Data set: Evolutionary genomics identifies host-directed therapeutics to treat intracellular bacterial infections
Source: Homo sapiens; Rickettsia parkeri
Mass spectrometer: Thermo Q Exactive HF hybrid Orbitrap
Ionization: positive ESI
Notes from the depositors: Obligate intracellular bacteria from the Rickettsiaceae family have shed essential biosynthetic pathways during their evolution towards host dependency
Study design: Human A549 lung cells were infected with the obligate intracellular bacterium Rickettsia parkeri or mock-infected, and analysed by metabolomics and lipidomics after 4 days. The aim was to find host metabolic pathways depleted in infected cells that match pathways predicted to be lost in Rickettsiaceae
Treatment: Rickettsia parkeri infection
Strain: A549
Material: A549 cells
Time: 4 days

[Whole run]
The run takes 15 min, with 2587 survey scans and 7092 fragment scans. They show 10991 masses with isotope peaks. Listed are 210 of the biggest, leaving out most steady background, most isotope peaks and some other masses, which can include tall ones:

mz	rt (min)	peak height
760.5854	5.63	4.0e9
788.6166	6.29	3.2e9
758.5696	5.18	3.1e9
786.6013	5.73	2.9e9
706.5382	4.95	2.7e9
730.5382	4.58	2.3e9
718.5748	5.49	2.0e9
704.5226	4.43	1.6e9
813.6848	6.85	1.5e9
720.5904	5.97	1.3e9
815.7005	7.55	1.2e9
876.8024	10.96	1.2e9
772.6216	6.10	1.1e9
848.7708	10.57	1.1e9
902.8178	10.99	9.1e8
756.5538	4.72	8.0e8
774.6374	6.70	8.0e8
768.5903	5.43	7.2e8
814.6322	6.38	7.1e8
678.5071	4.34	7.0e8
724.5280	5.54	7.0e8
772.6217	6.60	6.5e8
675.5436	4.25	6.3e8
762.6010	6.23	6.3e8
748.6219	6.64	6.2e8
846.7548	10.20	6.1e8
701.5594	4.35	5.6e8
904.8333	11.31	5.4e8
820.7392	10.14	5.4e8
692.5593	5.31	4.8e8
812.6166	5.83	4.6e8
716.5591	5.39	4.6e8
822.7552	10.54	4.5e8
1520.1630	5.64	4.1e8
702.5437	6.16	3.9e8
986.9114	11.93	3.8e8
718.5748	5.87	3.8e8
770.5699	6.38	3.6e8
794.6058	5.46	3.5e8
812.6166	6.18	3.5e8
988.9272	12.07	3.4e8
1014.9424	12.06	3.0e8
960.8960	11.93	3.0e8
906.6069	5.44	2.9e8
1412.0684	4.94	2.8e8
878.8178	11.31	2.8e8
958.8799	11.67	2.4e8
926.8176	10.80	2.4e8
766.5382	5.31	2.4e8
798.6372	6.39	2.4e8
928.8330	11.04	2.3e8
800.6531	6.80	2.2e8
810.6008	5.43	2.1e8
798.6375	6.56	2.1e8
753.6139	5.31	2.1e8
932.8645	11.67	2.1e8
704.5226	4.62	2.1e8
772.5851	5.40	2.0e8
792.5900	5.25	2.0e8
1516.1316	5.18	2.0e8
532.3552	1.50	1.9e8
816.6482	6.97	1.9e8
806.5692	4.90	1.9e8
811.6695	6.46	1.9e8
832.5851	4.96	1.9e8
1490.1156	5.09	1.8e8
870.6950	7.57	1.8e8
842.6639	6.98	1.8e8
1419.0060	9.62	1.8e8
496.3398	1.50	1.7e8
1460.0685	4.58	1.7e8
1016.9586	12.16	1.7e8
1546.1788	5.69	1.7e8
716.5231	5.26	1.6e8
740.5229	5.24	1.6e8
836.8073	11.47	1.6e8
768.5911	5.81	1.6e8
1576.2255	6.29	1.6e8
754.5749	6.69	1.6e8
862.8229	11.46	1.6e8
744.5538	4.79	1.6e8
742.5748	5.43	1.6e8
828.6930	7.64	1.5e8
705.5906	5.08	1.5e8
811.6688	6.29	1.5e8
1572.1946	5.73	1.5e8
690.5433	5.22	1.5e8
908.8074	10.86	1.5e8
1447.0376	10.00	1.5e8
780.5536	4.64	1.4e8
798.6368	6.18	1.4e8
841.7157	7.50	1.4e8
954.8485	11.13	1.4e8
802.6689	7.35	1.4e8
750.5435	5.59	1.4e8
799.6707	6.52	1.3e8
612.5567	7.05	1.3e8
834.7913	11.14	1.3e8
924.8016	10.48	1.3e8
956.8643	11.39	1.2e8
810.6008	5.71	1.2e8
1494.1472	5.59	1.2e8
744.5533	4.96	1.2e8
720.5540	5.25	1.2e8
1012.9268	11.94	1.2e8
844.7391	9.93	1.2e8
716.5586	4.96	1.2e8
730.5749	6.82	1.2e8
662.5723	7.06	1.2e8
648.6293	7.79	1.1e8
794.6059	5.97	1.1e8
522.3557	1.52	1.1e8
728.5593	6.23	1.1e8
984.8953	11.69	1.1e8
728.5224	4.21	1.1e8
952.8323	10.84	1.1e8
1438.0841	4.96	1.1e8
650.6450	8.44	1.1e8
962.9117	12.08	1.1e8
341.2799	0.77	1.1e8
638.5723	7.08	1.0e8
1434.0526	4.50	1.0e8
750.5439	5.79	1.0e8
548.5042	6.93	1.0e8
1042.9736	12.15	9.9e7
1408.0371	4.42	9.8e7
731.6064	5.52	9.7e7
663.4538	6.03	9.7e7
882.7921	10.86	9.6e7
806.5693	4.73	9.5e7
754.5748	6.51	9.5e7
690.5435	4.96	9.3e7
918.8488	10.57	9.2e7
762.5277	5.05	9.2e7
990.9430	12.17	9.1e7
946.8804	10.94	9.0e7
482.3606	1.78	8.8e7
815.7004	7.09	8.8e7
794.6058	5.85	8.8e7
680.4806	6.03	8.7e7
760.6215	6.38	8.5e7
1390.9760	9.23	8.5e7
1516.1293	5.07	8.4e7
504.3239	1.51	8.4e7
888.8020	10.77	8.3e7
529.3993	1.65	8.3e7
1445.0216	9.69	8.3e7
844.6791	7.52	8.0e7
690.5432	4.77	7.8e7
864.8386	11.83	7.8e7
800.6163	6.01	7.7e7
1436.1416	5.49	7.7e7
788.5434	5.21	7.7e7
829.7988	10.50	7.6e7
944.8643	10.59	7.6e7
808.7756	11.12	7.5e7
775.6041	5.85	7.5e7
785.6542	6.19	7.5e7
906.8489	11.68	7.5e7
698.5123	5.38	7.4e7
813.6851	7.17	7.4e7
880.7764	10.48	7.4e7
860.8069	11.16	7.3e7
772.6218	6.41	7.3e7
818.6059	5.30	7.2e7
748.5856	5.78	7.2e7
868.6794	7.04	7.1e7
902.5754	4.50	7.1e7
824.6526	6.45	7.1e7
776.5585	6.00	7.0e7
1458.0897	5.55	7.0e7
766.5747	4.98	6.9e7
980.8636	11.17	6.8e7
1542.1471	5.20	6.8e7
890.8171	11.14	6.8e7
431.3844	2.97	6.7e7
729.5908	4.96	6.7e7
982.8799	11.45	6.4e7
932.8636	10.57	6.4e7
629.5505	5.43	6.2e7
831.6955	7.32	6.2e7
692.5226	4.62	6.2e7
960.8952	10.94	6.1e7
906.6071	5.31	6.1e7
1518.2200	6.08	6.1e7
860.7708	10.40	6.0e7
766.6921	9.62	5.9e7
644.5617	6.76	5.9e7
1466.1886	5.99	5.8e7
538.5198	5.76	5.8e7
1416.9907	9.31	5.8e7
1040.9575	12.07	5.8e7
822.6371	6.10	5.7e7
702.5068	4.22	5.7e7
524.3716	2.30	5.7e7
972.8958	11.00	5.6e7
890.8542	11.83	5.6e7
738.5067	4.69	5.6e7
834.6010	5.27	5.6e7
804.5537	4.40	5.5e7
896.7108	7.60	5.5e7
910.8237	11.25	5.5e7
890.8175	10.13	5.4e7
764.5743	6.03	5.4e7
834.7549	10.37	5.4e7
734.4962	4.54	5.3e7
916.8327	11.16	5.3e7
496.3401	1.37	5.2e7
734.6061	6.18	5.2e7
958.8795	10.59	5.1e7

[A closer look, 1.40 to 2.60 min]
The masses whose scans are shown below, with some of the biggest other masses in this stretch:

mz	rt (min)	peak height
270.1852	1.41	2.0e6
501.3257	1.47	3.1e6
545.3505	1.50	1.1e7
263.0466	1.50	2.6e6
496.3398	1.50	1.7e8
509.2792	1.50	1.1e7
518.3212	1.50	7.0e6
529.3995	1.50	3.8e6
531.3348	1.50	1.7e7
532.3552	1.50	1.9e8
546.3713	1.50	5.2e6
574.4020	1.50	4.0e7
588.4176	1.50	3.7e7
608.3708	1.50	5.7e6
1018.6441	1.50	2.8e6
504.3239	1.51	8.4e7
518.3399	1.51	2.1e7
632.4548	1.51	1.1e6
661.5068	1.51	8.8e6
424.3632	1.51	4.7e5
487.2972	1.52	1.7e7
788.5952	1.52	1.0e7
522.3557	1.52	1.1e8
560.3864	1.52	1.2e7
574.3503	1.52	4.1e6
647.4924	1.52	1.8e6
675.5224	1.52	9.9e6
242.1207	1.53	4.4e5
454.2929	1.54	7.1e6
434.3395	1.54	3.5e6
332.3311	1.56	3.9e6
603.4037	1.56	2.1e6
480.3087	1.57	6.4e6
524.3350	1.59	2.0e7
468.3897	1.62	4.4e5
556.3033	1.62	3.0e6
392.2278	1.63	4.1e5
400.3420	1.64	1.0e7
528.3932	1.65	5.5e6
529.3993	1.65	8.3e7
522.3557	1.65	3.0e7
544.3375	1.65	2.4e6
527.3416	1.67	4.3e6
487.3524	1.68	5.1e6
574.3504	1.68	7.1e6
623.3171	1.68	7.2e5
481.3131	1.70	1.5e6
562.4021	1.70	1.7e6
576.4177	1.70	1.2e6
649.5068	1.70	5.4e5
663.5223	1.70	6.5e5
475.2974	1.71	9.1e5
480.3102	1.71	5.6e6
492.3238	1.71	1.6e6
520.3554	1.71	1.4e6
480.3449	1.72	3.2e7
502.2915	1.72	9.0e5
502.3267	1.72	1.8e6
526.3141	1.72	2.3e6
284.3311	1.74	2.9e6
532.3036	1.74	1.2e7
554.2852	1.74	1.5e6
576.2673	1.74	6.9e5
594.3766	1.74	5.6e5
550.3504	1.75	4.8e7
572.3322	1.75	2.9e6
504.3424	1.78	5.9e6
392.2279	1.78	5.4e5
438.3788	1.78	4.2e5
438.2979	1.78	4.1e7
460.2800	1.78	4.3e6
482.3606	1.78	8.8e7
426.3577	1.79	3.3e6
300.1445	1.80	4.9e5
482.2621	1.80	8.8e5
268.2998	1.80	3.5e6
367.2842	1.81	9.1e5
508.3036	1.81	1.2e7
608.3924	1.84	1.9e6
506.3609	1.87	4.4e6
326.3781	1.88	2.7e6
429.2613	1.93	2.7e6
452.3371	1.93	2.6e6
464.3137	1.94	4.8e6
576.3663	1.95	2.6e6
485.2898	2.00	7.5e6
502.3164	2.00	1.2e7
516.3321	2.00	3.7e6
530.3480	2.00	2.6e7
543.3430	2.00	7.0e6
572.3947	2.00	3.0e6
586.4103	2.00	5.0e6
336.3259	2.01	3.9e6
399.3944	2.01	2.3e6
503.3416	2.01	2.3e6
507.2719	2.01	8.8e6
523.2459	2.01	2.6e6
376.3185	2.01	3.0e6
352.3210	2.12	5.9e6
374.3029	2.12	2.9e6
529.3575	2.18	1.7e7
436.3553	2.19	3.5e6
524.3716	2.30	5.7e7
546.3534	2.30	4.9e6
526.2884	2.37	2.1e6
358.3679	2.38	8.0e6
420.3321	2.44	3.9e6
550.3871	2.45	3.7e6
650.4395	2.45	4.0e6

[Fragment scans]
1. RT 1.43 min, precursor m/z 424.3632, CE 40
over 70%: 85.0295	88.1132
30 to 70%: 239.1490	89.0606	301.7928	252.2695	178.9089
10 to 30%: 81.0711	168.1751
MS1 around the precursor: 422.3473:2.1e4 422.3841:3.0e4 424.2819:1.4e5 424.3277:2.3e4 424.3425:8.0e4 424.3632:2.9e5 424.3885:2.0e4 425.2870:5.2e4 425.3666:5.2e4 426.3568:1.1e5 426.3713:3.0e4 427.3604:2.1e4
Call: Ion formula probably C22H50NO6+. This scan alone may not settle the call. Confidence 0.87.
Peak assignments: 81.0711: C6H9+ | 85.0295: C4H5O2+ | 168.1751: C11H22N+

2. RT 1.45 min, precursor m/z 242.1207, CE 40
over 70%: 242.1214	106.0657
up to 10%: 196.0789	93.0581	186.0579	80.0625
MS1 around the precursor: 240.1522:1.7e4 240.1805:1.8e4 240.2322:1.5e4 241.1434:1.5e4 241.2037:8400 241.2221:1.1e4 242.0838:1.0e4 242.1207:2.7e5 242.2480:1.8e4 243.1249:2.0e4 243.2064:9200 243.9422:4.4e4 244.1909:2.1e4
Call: Ion C12H20NO2S+, likely [M+H]+ of C12H19NO2S; structure open. This scan alone may not settle the call. Confidence 0.90.
Peak assignments: 106.0657: C7H8N+ | 242.1214: precursor

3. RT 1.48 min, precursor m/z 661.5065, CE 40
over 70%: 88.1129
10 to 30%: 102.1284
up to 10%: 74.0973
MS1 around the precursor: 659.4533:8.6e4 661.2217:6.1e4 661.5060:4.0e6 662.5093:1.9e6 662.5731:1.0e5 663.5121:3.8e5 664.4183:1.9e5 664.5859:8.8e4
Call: Small ions: 102.1284 C6H16N+, 88.1129 C5H14N+. Candidate ion formulas, none certain: C39H70N2O4P+ 0.15.

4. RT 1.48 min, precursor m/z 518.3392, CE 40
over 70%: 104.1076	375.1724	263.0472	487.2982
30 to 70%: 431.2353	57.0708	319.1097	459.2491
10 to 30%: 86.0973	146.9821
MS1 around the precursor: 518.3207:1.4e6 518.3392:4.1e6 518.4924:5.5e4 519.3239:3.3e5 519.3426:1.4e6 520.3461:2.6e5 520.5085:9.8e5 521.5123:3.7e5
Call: Small ions: 104.1076 C5H14NO+, 86.0973 C5H12N+, 57.0708 C4H9+. Commonly read as 104.1076 (choline), 86.0973 (leucine or isoleucine immonium), though other structures fit.

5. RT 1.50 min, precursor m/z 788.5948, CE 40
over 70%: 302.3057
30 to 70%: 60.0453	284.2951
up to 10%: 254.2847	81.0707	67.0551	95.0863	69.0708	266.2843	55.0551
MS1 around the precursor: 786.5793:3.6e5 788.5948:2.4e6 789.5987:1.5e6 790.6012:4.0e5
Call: Small ions: 95.0863 C7H11+, 81.0707 C6H9+, 69.0708 C5H9+, 67.0551 C5H7+, 60.0453 C2H6NO+, 55.0551 C4H7+.

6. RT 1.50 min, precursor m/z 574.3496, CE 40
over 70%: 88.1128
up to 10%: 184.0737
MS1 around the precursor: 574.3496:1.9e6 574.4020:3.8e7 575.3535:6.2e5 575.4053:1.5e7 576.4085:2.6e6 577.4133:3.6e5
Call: Candidate ion formulas, none certain: C29H53NO8P+ 0.71. If right, neutral C29H52NO8P, [M+H]+. Assuming C29H53NO8P+: assigned product ions: 184.0737 C5H15NO4P+, 88.1128 C5H14N+. The spectrum may be mixed.

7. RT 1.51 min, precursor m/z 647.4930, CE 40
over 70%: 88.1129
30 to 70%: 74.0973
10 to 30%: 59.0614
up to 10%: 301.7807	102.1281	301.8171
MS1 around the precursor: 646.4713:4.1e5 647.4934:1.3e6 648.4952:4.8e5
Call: Small ions: 102.1281 C6H16N+, 88.1129 C5H14N+, 74.0973 C4H12N+. Candidate ion formulas, none certain: C45H63N2O+ 0.11.

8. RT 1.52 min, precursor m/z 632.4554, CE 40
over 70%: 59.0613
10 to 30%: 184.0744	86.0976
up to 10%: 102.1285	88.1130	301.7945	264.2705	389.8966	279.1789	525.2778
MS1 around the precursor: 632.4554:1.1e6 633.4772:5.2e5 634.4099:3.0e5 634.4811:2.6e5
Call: Small ions: 102.1285 C6H16N+, 88.1130 C5H14N+, 86.0976 C5H12N+, 59.0613 C2H7N2+.

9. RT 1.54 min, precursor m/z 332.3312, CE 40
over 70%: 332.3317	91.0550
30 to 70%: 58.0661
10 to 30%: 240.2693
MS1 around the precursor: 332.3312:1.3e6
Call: The ion is C23H42N+. Confidence 1.00. Likely class: Benzene and substituted derivatives.
Peak assignments: 58.0661: C3H8N+ | 91.0550: C7H7+ | 240.2693: C16H34N+ | 332.3317: precursor

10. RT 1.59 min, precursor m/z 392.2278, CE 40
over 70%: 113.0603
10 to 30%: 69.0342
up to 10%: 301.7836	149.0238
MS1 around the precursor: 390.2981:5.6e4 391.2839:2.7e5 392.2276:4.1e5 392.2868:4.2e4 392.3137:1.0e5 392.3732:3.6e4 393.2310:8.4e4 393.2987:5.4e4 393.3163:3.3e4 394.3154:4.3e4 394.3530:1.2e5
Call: Tentatively C=C(C)C(=O)OCCOCCOCCOCCOCCOC(=O)C(=C)C or a related isomer (C18H30O8, [M+NH4]+). Confidence 0.52.
Peak assignments: 69.0342: C4H5O+ | 113.0603: C6H9O2+ | 149.0238: C8H5O3+
Ranked candidates for C18H30O8 [M+NH4]+: 0.36 C=C(C)C(=O)OCCOCCOCCOCCOCCOC(=O)C(=C)C | 0.64 something else

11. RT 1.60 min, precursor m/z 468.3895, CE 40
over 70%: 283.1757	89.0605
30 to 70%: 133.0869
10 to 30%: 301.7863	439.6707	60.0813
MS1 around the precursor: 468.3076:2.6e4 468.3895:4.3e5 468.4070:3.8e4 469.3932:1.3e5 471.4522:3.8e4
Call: Ion C24H54NO7+, likely [M+NH4]+ of C24H50O7; structure open. Confidence 0.86. Likely class: Organooxygen compounds.
Ranked candidates for C24H50O7 [M+NH4]+: 0.09 Hexaethylene glycol monododecyl ether, CCCCCCCCCCCCOCCOCCOCCOCCOCCOCCO | 0.05 CCCCCCCCCCC(C)OCCOCCOCCOCCOCCOCCO (in silico) | 0.04 CCCCCCCC(CCCC)OCCOCCOCCOCCOCCOCCO | 0.82 something else

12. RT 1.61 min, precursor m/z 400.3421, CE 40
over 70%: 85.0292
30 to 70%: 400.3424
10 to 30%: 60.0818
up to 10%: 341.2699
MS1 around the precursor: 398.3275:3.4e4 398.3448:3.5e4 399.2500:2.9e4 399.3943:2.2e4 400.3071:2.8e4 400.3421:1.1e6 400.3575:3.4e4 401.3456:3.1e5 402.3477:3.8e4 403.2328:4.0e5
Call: The ion is C23H46NO4+. Confidence 1.00. Likely class: Fatty Acyls.
Peak assignments: 60.0818: C3H10N+ | 85.0292: C4H5O2+ | 341.2699: C20H37O4+ | 400.3424: precursor

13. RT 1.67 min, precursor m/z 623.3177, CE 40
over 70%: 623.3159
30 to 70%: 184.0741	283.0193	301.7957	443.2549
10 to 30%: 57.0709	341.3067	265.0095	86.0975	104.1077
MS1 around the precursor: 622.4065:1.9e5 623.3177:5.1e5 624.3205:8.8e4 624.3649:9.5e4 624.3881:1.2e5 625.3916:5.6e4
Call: Small ions: 104.1077 C5H14NO+, 86.0975 C5H12N+. Commonly read as 104.1077 (choline), though other structures fit.

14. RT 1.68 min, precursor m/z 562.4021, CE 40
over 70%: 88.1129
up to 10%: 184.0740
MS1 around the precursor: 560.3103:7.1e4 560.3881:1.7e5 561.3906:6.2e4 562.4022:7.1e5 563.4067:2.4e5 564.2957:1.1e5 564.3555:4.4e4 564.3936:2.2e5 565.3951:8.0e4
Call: Small ions: 88.1129 C5H14N+. Candidate ion formulas, none certain: C33H57NO4P+ 0.26.

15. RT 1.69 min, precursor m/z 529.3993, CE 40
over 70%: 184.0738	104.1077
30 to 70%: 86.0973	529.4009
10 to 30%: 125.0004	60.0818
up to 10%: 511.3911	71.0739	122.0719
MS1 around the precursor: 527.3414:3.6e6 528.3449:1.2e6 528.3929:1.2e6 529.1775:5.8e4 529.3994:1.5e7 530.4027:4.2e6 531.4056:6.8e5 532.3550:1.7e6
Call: Small ions: 104.1077 C5H14NO+, 86.0973 C5H12N+. Commonly read as 104.1077 (choline), though other structures fit.

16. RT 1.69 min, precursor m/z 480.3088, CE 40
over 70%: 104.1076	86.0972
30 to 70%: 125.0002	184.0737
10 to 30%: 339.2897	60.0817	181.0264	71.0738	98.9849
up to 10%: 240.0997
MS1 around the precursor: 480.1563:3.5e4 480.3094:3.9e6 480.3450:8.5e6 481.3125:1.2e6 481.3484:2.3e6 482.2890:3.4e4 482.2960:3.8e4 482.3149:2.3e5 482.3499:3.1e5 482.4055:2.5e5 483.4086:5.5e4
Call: The ion is C23H47NO7P+. Confidence 1.00. Likely class: Glycerophospholipids.
Peak assignments: 60.0817: C3H10N+ | 86.0972: C5H12N+ | 98.9849: H4O4P+ | 104.1076: C5H14NO+ | 125.0002: C2H6O4P+ | 181.0264: C5H10O5P+ | 184.0737: C5H15NO4P+

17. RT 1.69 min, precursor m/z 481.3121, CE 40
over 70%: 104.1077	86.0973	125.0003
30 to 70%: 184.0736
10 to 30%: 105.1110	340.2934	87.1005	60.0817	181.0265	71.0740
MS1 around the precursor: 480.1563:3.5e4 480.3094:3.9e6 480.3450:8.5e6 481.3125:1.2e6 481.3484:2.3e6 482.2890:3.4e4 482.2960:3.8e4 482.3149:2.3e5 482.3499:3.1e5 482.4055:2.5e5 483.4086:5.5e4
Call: The ion is C23H47NO7P+. What was isolated is the M+1 isotope of that ion. Confidence 0.98. The spectrum may be mixed.

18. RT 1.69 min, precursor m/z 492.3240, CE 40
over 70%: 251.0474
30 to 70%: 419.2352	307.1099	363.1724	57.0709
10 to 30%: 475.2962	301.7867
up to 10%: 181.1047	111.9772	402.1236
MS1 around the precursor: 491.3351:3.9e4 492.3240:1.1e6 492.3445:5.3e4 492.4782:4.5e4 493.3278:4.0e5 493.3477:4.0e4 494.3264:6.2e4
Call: The ion is C28H47NO4P+. Another ion of the same compound would help confirm this.

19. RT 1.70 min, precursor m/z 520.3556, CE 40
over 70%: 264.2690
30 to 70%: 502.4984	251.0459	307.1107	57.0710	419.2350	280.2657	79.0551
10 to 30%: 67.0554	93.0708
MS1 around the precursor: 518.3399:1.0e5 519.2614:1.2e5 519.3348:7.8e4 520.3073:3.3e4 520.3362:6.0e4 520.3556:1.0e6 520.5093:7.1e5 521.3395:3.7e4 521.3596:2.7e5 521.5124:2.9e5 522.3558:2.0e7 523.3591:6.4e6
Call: Ion formula probably C30H51NO4P+.

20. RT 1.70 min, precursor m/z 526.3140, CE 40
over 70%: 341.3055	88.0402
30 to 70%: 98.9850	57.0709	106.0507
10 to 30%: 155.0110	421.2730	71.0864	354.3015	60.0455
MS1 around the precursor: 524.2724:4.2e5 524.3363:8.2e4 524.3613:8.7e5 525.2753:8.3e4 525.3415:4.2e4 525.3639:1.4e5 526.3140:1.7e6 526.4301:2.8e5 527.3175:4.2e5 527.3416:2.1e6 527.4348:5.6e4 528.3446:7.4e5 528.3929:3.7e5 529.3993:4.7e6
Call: The ion is C24H49NO9P+. Confidence 1.00.
Peak assignments: 57.0709: C4H9+ | 60.0455: C2H6NO+ | 71.0864: C5H11+ | 88.0402: C3H6NO2+ | 98.9850: H4O4P+ | 106.0507: C3H8NO3+ | 155.0110: C3H8O5P+ | 354.3015: C21H40NO3+ | 421.2730: C21H42O6P+

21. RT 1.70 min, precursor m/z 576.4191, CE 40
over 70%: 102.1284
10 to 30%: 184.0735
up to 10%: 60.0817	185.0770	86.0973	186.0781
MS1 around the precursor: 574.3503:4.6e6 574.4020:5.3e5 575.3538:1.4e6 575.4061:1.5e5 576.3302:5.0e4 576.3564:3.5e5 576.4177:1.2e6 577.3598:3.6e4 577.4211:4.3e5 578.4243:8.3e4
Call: Small ions: 102.1284 C6H16N+, 60.0817 C3H10N+.

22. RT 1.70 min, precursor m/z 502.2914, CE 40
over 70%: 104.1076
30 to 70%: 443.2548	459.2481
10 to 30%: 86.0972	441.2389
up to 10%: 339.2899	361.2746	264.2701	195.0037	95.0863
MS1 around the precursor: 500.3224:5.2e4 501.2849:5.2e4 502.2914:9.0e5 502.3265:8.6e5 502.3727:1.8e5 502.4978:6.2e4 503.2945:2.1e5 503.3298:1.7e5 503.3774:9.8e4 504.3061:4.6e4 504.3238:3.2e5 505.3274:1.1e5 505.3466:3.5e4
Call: Likely the lipid LPE 18:1 (C23H46NO7P, [M+Na]+). Confidence 0.84. The spectrum may be mixed.
Peak assignments: 86.0972: C5H12N+ | 95.0863: C7H11+ | 104.1076: C5H14NO+ | 195.0037: C3H9NaO6P+ | 264.2701: C18H34N+ | 339.2899: C19H40NaO3+ | 361.2746: C21H38NaO3+ | 443.2548: C21H41NaO6P+

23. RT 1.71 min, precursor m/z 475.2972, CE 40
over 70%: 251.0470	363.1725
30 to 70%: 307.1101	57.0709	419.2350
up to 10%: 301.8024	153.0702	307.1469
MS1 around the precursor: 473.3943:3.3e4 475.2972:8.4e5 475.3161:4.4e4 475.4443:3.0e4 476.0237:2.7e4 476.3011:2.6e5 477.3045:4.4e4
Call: Ion formula probably C28H44O4P+. Another ion of the same compound would help confirm this.

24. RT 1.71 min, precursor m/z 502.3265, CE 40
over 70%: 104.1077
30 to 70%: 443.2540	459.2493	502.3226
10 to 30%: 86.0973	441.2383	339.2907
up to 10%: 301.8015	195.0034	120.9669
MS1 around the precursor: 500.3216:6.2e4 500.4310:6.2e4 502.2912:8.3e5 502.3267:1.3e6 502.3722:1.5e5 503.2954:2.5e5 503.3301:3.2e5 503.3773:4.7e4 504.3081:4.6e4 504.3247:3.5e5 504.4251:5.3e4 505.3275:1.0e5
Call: Ion C24H50NNaO6P+, likely [M+Na]+ of C24H50NO6P; structure open. Confidence 0.95.
Peak assignments: 86.0973: C5H12N+ | 104.1077: C5H14NO+ | 195.0034: C3H9NaO6P+ | 339.2907: C21H39O3+

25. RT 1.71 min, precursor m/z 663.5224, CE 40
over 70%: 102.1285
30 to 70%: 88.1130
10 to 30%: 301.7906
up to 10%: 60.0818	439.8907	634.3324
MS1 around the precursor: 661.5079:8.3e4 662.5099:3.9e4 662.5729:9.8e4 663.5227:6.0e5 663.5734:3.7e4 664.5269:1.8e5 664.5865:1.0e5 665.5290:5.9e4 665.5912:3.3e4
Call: Small ions: 102.1285 C6H16N+, 88.1130 C5H14N+. Candidate ion formulas, none certain: C39H72N2O4P+ 0.09.

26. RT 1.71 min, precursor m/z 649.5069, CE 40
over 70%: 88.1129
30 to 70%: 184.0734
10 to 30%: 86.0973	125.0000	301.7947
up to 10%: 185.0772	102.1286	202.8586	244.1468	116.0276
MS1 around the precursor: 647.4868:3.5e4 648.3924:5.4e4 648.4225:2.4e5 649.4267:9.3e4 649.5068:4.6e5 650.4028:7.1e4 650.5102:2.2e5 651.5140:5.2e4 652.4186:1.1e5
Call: Small ions: 102.1286 C6H16N+, 88.1129 C5H14N+, 86.0973 C5H12N+.

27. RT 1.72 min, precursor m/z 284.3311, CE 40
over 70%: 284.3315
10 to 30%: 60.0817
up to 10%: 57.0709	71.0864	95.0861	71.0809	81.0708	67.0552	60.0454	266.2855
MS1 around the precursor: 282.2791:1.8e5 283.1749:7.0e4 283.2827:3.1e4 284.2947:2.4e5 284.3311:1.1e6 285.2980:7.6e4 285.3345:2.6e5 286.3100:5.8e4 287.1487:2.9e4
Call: Ion C19H42N+, likely [M]+ of C19H42N; structure open. Confidence 0.95.
Peak assignments: 57.0709: C4H9+ | 60.0817: C3H10N+ | 71.0864: C5H11+ | 284.3315: precursor
Ranked candidates for C19H42N [M]+: 0.17 cetrimonium, CCCCCCCCCCCCCCCC[N+](C)(C)C | 0.83 something else

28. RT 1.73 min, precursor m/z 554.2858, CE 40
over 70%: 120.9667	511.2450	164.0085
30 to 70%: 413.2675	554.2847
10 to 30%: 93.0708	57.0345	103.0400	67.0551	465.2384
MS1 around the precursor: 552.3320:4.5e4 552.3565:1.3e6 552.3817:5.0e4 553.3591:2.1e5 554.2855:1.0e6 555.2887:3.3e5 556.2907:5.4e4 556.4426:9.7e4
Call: Ion formula probably C26H46NNaO8P+. Confidence 0.82.
Peak assignments: 57.0345: C3H5O+ | 67.0551: C5H7+ | 93.0708: C7H9+ | 103.0400: C4H7O3+ | 164.0085: C2H8NNaO4P+ | 413.2675: C24H38NaO4+ | 511.2450: C24H41NaO8P+ | 554.2847: precursor

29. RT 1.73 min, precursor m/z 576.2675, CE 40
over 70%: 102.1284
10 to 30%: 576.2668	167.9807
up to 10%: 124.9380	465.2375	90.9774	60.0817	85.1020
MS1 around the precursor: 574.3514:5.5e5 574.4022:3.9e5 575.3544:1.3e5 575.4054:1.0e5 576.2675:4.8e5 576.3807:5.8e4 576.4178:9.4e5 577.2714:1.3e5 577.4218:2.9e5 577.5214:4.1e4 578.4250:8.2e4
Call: Elutes with scan 28, and together they fit one molecule, C26H46NO8P, as [M+Na]+ there and [M+2Na-H]+ here. From this scan alone: Small ions: 102.1284 C6H16N+, 85.1020 C6H13+, 60.0817 C3H10N+. The spectrum may be mixed.

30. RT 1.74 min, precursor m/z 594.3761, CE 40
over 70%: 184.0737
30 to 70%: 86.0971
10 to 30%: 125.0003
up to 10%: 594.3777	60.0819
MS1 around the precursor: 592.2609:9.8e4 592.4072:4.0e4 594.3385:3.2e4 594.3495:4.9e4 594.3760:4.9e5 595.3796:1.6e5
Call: Likely the lipid PC 21:1;O (C29H57NO9P, [M]+). Confidence 0.84.
Peak assignments: 60.0819: C3H10N+ | 86.0971: C5H12N+ | 125.0003: C2H6O4P+ | 184.0737: C5H15NO4P+ | 594.3777: precursor

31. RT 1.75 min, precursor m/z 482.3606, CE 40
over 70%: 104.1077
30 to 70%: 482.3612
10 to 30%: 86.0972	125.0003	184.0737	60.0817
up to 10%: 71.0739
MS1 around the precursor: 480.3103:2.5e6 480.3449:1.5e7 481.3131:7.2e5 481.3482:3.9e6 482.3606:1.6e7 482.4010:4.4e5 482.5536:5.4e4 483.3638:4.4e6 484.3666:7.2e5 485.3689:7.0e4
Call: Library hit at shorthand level: LPC O-16:0 | C24H52NO6P | [M+H]+.
Peak assignments: 60.0817: C3H10N+ | 86.0972: C5H12N+ | 104.1077: C5H14NO+ | 125.0003: C2H6O4P+ | 184.0737: C5H15NO4P+ | 482.3612: precursor

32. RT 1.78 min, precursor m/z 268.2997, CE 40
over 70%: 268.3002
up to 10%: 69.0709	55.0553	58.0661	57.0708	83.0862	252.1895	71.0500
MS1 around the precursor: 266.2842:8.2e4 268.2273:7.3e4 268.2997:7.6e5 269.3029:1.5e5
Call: The ion is C18H38N+. Confidence 1.00.
Peak assignments: 55.0553: C4H7+ | 57.0708: C4H9+ | 58.0661: C3H8N+ | 69.0709: C5H9+ | 83.0862: C6H11+ | 268.3002: precursor
Ranked candidates for C18H37N [M+H]+: 0.13 N,N-dimethylhexadec-4-en-1-amine, CCCCCCCCCCCC=CCCCN(C)C | 0.87 something else

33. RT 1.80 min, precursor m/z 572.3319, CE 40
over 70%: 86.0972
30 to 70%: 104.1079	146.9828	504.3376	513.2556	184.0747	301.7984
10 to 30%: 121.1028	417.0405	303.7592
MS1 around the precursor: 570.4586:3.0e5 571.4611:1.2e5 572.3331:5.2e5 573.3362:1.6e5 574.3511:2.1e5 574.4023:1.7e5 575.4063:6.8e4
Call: Likely the lipid PC 19:1 (C27H52NO8P, [M+Na]+). Confidence 0.83.
Peak assignments: 86.0972: C5H12N+ | 104.1079: C5H14NO+ | 121.1028: C9H13+ | 146.9828: C2H5NaO4P+

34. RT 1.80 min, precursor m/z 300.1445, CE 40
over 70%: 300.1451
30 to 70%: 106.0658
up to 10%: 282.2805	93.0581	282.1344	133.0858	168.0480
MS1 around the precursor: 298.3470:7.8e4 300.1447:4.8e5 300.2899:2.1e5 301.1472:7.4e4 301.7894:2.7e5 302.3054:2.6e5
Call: Candidate ion formulas, none certain: C14H22NO6+ 0.85. If right, neutral C14H21NO6, [M+H]+. Assuming C14H22NO6+: assigned ions: 133.0858 C6H13O3+, 106.0658 C7H8N+.

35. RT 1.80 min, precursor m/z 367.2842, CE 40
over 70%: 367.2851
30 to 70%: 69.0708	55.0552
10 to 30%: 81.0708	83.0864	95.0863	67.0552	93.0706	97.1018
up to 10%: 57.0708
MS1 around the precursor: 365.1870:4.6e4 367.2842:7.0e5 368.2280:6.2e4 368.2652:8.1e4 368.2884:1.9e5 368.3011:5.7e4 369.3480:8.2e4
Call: The ion is C22H39O4+. May be an in-source fragment. Confidence 1.00.
Peak assignments: 55.0552: C4H7+ | 57.0708: C4H9+ | 67.0552: C5H7+ | 69.0708: C5H9+ | 81.0708: C6H9+ | 83.0864: C6H11+ | 93.0706: C7H9+ | 95.0863: C7H11+ | 97.1018: C7H13+ | 367.2851: precursor

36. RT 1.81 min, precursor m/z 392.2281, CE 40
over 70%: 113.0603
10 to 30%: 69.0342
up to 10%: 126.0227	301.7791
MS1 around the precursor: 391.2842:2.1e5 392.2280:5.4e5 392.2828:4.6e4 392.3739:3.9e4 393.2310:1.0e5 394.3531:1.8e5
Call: Tentatively C=C(C)C(=O)OCCOCCOCCOCCOCCOC(=O)C(=C)C or a related isomer (C18H30O8, [M+NH4]+). Confidence 0.52.
Peak assignments: 69.0342: C4H5O+ | 113.0603: C6H9O2+
Ranked candidates for C18H30O8 [M+NH4]+: 0.37 C=C(C)C(=O)OCCOCCOCCOCCOCCOC(=O)C(=C)C | 0.63 something else

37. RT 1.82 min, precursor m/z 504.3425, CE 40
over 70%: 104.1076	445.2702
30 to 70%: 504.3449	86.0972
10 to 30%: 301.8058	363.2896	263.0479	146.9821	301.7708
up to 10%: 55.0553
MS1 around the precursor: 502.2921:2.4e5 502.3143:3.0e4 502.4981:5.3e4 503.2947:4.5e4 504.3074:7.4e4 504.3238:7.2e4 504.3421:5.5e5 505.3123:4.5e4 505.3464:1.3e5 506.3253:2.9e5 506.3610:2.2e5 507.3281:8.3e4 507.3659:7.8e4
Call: Comes out with scan 31, and together they fit one molecule, C24H52NO6P, as [M+H]+ there and [M+Na]+ here. A weak lead: LPC O-16:0, C24H52NO6P, [M+Na]+. Confidence 0.56.
Peak assignments: 55.0553: C4H7+ | 86.0972: C5H12N+ | 104.1076: C5H14NO+ | 146.9821: C2H5NaO4P+ | 504.3449: precursor

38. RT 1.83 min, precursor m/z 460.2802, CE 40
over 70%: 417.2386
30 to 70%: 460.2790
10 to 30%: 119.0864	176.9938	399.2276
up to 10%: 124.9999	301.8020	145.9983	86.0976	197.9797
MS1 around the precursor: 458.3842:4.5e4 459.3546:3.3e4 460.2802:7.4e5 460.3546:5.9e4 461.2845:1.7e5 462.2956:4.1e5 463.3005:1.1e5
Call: The ion is C21H44NNaO6P+.

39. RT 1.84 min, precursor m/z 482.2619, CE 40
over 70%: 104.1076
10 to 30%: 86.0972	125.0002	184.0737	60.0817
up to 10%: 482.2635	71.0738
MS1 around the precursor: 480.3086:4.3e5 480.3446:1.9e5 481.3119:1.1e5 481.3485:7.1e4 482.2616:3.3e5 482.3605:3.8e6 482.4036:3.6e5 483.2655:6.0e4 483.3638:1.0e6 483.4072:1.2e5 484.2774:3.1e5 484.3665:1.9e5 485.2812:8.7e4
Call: Small ions: 104.1076 C5H14NO+, 86.0972 C5H12N+, 60.0817 C3H10N+. Commonly read as 104.1076 (choline), though other structures fit. Candidate ion formulas, none certain: C25H37N3NaO5+ 0.11. The spectrum may be mixed.

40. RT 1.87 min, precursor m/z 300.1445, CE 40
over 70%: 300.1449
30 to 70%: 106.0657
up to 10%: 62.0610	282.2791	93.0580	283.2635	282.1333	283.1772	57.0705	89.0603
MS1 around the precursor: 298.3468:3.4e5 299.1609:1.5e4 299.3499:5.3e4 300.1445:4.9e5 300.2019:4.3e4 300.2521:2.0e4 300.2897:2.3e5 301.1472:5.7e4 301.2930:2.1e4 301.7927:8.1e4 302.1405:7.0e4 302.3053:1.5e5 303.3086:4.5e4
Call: Ion formula probably C14H22NO6+. This spectrum alone may not be enough to confirm it. Confidence 0.82.
Peak assignments: 57.0705: C4H9+ | 62.0610: C2H8NO+ | 89.0603: C4H9O2+ | 93.0580: C6H7N+• | 106.0657: C7H8N+ | 300.1449: precursor

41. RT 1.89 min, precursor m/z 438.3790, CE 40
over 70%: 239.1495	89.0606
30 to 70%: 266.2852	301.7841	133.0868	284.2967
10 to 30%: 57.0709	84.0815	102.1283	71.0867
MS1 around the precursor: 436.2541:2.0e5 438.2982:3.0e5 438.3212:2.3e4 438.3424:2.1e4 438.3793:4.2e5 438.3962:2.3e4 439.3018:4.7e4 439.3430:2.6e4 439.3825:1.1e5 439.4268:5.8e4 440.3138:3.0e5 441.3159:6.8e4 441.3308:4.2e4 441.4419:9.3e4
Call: Ion C23H52NO6+, likely [M+NH4]+ of C23H48O6; structure open. Confidence 0.82.
Peak assignments: 57.0709: C4H9+ | 71.0867: C5H11+ | 239.1495: C10H23O6+
Ranked candidates for C23H48O6 [M+NH4]+: 0.12 CCCCCCCCCCCC(C)OCCOCCOCCOCCOCCO (in silico) | 0.11 2-[2-[2-[2-(2-tridecoxyethoxy)ethoxy]ethoxy]ethoxy]ethanol, CCCCCCCCCCCCCOCCOCCOCCOCCOCCO | 0.77 something else

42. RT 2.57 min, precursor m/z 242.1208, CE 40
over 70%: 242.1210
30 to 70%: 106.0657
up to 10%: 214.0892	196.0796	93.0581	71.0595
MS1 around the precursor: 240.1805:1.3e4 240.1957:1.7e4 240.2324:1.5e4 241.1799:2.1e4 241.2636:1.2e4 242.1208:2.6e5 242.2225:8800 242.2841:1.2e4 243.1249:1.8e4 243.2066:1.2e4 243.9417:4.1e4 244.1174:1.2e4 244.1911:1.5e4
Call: Precursor loses C2H6O to 196.0796. Small ions: 106.0657 C7H8N+. Candidate ion formulas, none certain: C12H20NO2S+ 0.24.

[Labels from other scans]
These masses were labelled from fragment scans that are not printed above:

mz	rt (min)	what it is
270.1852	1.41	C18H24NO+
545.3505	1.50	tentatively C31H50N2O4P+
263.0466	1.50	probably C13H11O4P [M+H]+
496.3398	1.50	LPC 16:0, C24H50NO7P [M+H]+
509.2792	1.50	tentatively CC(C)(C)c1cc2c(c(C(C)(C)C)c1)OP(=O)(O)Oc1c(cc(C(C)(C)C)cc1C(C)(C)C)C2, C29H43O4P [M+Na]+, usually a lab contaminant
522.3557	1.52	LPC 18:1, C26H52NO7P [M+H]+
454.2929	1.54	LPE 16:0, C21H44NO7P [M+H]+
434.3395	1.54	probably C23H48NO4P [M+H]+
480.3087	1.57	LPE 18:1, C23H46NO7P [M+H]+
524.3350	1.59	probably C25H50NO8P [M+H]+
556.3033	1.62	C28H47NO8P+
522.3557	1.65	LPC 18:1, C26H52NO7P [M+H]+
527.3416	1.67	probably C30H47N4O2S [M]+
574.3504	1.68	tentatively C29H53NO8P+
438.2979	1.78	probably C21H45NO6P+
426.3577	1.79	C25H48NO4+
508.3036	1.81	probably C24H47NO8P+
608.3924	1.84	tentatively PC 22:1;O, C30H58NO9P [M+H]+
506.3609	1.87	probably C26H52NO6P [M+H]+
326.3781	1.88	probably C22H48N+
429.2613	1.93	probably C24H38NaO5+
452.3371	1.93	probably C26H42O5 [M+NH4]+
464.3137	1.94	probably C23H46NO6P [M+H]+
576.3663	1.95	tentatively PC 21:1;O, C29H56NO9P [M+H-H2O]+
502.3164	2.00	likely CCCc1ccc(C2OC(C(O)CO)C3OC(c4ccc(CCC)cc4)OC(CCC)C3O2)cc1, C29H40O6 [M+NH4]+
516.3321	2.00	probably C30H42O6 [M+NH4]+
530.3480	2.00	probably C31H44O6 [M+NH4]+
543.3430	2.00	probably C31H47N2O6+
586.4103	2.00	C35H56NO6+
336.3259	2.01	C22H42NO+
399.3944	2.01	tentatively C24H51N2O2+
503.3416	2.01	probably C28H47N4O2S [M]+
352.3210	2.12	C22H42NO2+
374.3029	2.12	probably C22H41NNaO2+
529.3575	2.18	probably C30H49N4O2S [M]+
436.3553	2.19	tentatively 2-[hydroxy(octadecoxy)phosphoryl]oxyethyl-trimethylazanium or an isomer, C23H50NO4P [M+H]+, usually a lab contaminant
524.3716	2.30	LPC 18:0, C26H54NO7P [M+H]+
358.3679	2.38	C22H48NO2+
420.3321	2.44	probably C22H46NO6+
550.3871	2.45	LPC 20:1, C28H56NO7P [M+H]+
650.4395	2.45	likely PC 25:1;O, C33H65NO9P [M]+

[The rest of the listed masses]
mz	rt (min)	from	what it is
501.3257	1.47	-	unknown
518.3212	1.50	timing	probably [M+Na]+ of the molecule that gives 496.3398 (LPC 16:0)
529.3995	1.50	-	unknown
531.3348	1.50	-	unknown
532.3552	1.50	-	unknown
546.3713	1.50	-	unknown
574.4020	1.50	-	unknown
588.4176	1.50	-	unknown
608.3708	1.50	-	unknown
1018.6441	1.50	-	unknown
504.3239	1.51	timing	probably [M+NH4]+ of the molecule that gives 509.2792 (C29H43O4P), usually a lab contaminant
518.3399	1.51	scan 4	unknown
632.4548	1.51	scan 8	unknown
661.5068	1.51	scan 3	unknown
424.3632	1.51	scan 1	tentatively C22H50NO6+
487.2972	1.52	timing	probably [M+H]+ of the molecule that gives 509.2792 (C29H43O4P), usually a lab contaminant
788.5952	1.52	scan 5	unknown
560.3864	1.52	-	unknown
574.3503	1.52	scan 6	unknown
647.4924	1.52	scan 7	unknown
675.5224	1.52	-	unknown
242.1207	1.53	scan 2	probably C12H19NO2S [M+H]+
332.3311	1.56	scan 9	C23H42N+
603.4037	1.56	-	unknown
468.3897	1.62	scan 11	probably C24H50O7 [M+NH4]+
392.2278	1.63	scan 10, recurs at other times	tentatively C=C(C)C(=O)OCCOCCOCCOCCOCCOC(=O)C(=C)C or an isomer, C18H30O8 [M+NH4]+, usually a lab contaminant (perhaps background, or a peak's tail)
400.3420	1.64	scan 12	C23H46NO4+
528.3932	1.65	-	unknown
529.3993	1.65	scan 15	unknown
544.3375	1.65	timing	probably [M+Na]+ of the molecule that gives 522.3557 (LPC 18:1)
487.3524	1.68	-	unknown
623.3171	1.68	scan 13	unknown
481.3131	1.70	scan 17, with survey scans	probably an isotope peak of 480.3102
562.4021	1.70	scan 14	unknown
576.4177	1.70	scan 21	unknown
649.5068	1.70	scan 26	unknown
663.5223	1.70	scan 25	unknown
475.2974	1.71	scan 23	tentatively C28H44O4P+
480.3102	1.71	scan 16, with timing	probably [M+H]+ of the molecule that gives 502.2915 (likely LPE 18:1)
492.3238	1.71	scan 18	probably C28H47NO4P+
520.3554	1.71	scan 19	tentatively C30H51NO4P+
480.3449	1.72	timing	probably [M+H]+ of the molecule that gives 502.3267 (C24H50NO6P)
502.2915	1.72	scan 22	likely LPE 18:1, C23H46NO7P [M+Na]+ (the spectrum may be mixed)
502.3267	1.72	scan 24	probably C24H50NO6P [M+Na]+
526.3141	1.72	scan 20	C24H49NO9P+
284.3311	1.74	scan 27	probably C19H42N [M]+
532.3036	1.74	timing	probably [M+H]+ of the molecule that gives 554.2852 (tentatively C26H46NO8P)
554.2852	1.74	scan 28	tentatively C26H46NNaO8P+, which with 532.3036 and 576.2673 fits [M+Na]+ of C26H46NO8P
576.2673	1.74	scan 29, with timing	probably [M+2Na-H]+ of the molecule that gives 554.2852 (tentatively C26H46NO8P)
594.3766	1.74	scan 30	likely PC 21:1;O, C29H57NO9P [M]+
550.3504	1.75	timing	probably [M+H]+ of the molecule that gives 572.3322 (likely PC 19:1)
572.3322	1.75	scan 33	likely PC 19:1, C27H52NO8P [M+Na]+
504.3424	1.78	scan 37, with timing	probably [M+Na]+ of the molecule that gives 482.3606 (putatively LPC O-16:0)
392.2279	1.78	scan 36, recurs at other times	tentatively C=C(C)C(=O)OCCOCCOCCOCCOCCOC(=O)C(=C)C or an isomer, C18H30O8 [M+NH4]+, usually a lab contaminant (perhaps background, or a peak's tail)
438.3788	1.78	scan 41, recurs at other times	probably C23H48O6 [M+NH4]+ (perhaps background, or a peak's tail)
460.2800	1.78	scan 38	probably C21H44NNaO6P+
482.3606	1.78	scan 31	putatively LPC O-16:0, C24H52NO6P [M+H]+
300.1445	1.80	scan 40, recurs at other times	tentatively C14H22NO6+ (perhaps background, or a peak's tail)
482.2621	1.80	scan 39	unknown
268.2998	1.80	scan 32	C18H38N+
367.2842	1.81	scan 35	C22H39O4+
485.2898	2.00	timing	probably [M+H]+ of the molecule that gives 502.3164 (C29H40O6)
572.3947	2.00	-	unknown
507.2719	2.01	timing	probably [M+Na]+ of the molecule that gives 502.3164 (C29H40O6)
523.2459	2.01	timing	probably [M+K]+ of the molecule that gives 502.3164 (C29H40O6)
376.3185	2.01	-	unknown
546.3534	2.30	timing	probably [M+Na]+ of the molecule that gives 524.3716 (LPC 18:0)
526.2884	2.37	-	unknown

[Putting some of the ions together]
- At 1.50 min, 2 masses probably come from one molecule, LPC 16:0 (C24H50NO7P): 496.3398 [M+H]+ and 518.3212 [M+Na]+.
- At 1.50 min, 3 masses probably come from one molecule, tentatively CC(C)(C)c1cc2c(c(C(C)(C)C)c1)OP(=O)(O)Oc1c(cc(C(C)(C)C)cc1C(C)(C)C)C2 (C29H43O4P), usually a lab contaminant: 509.2792 [M+Na]+, 487.2972 [M+H]+ and 504.3239 [M+NH4]+.
- At 1.65 min, 2 masses probably come from one molecule, LPC 18:1 (C26H52NO7P): 522.3557 [M+H]+ and 544.3375 [M+Na]+.
- At 1.72 min, 2 masses probably come from one molecule, likely LPE 18:1 (C23H46NO7P): 502.2915 [M+Na]+ and 480.3102 [M+H]+.
- At 1.72 min, 2 masses probably come from one molecule, C24H50NO6P: 502.3267 [M+Na]+ and 480.3449 [M+H]+.
- At 1.74 min, 3 masses probably come from one molecule, C26H46NO8P: 554.2852 [M+Na]+, 532.3036 [M+H]+ and 576.2673 [M+2Na-H]+.
- At 1.75 min, 2 masses probably come from one molecule, likely PC 19:1 (C27H52NO8P): 572.3322 [M+Na]+ and 550.3504 [M+H]+.
- At 1.78 min, 2 masses probably come from one molecule, putatively LPC O-16:0 (C24H52NO6P): 482.3606 [M+H]+ and 504.3424 [M+Na]+.
- At 2.00 min, 4 masses probably come from one molecule, likely CCCc1ccc(C2OC(C(O)CO)C3OC(c4ccc(CCC)cc4)OC(CCC)C3O2)cc1 (C29H40O6): 502.3164 [M+NH4]+, 485.2898 [M+H]+, 507.2719 [M+Na]+ and 523.2459 [M+K]+.
- At 2.30 min, 2 masses probably come from one molecule, LPC 18:0 (C26H54NO7P): 524.3716 [M+H]+ and 546.3534 [M+Na]+.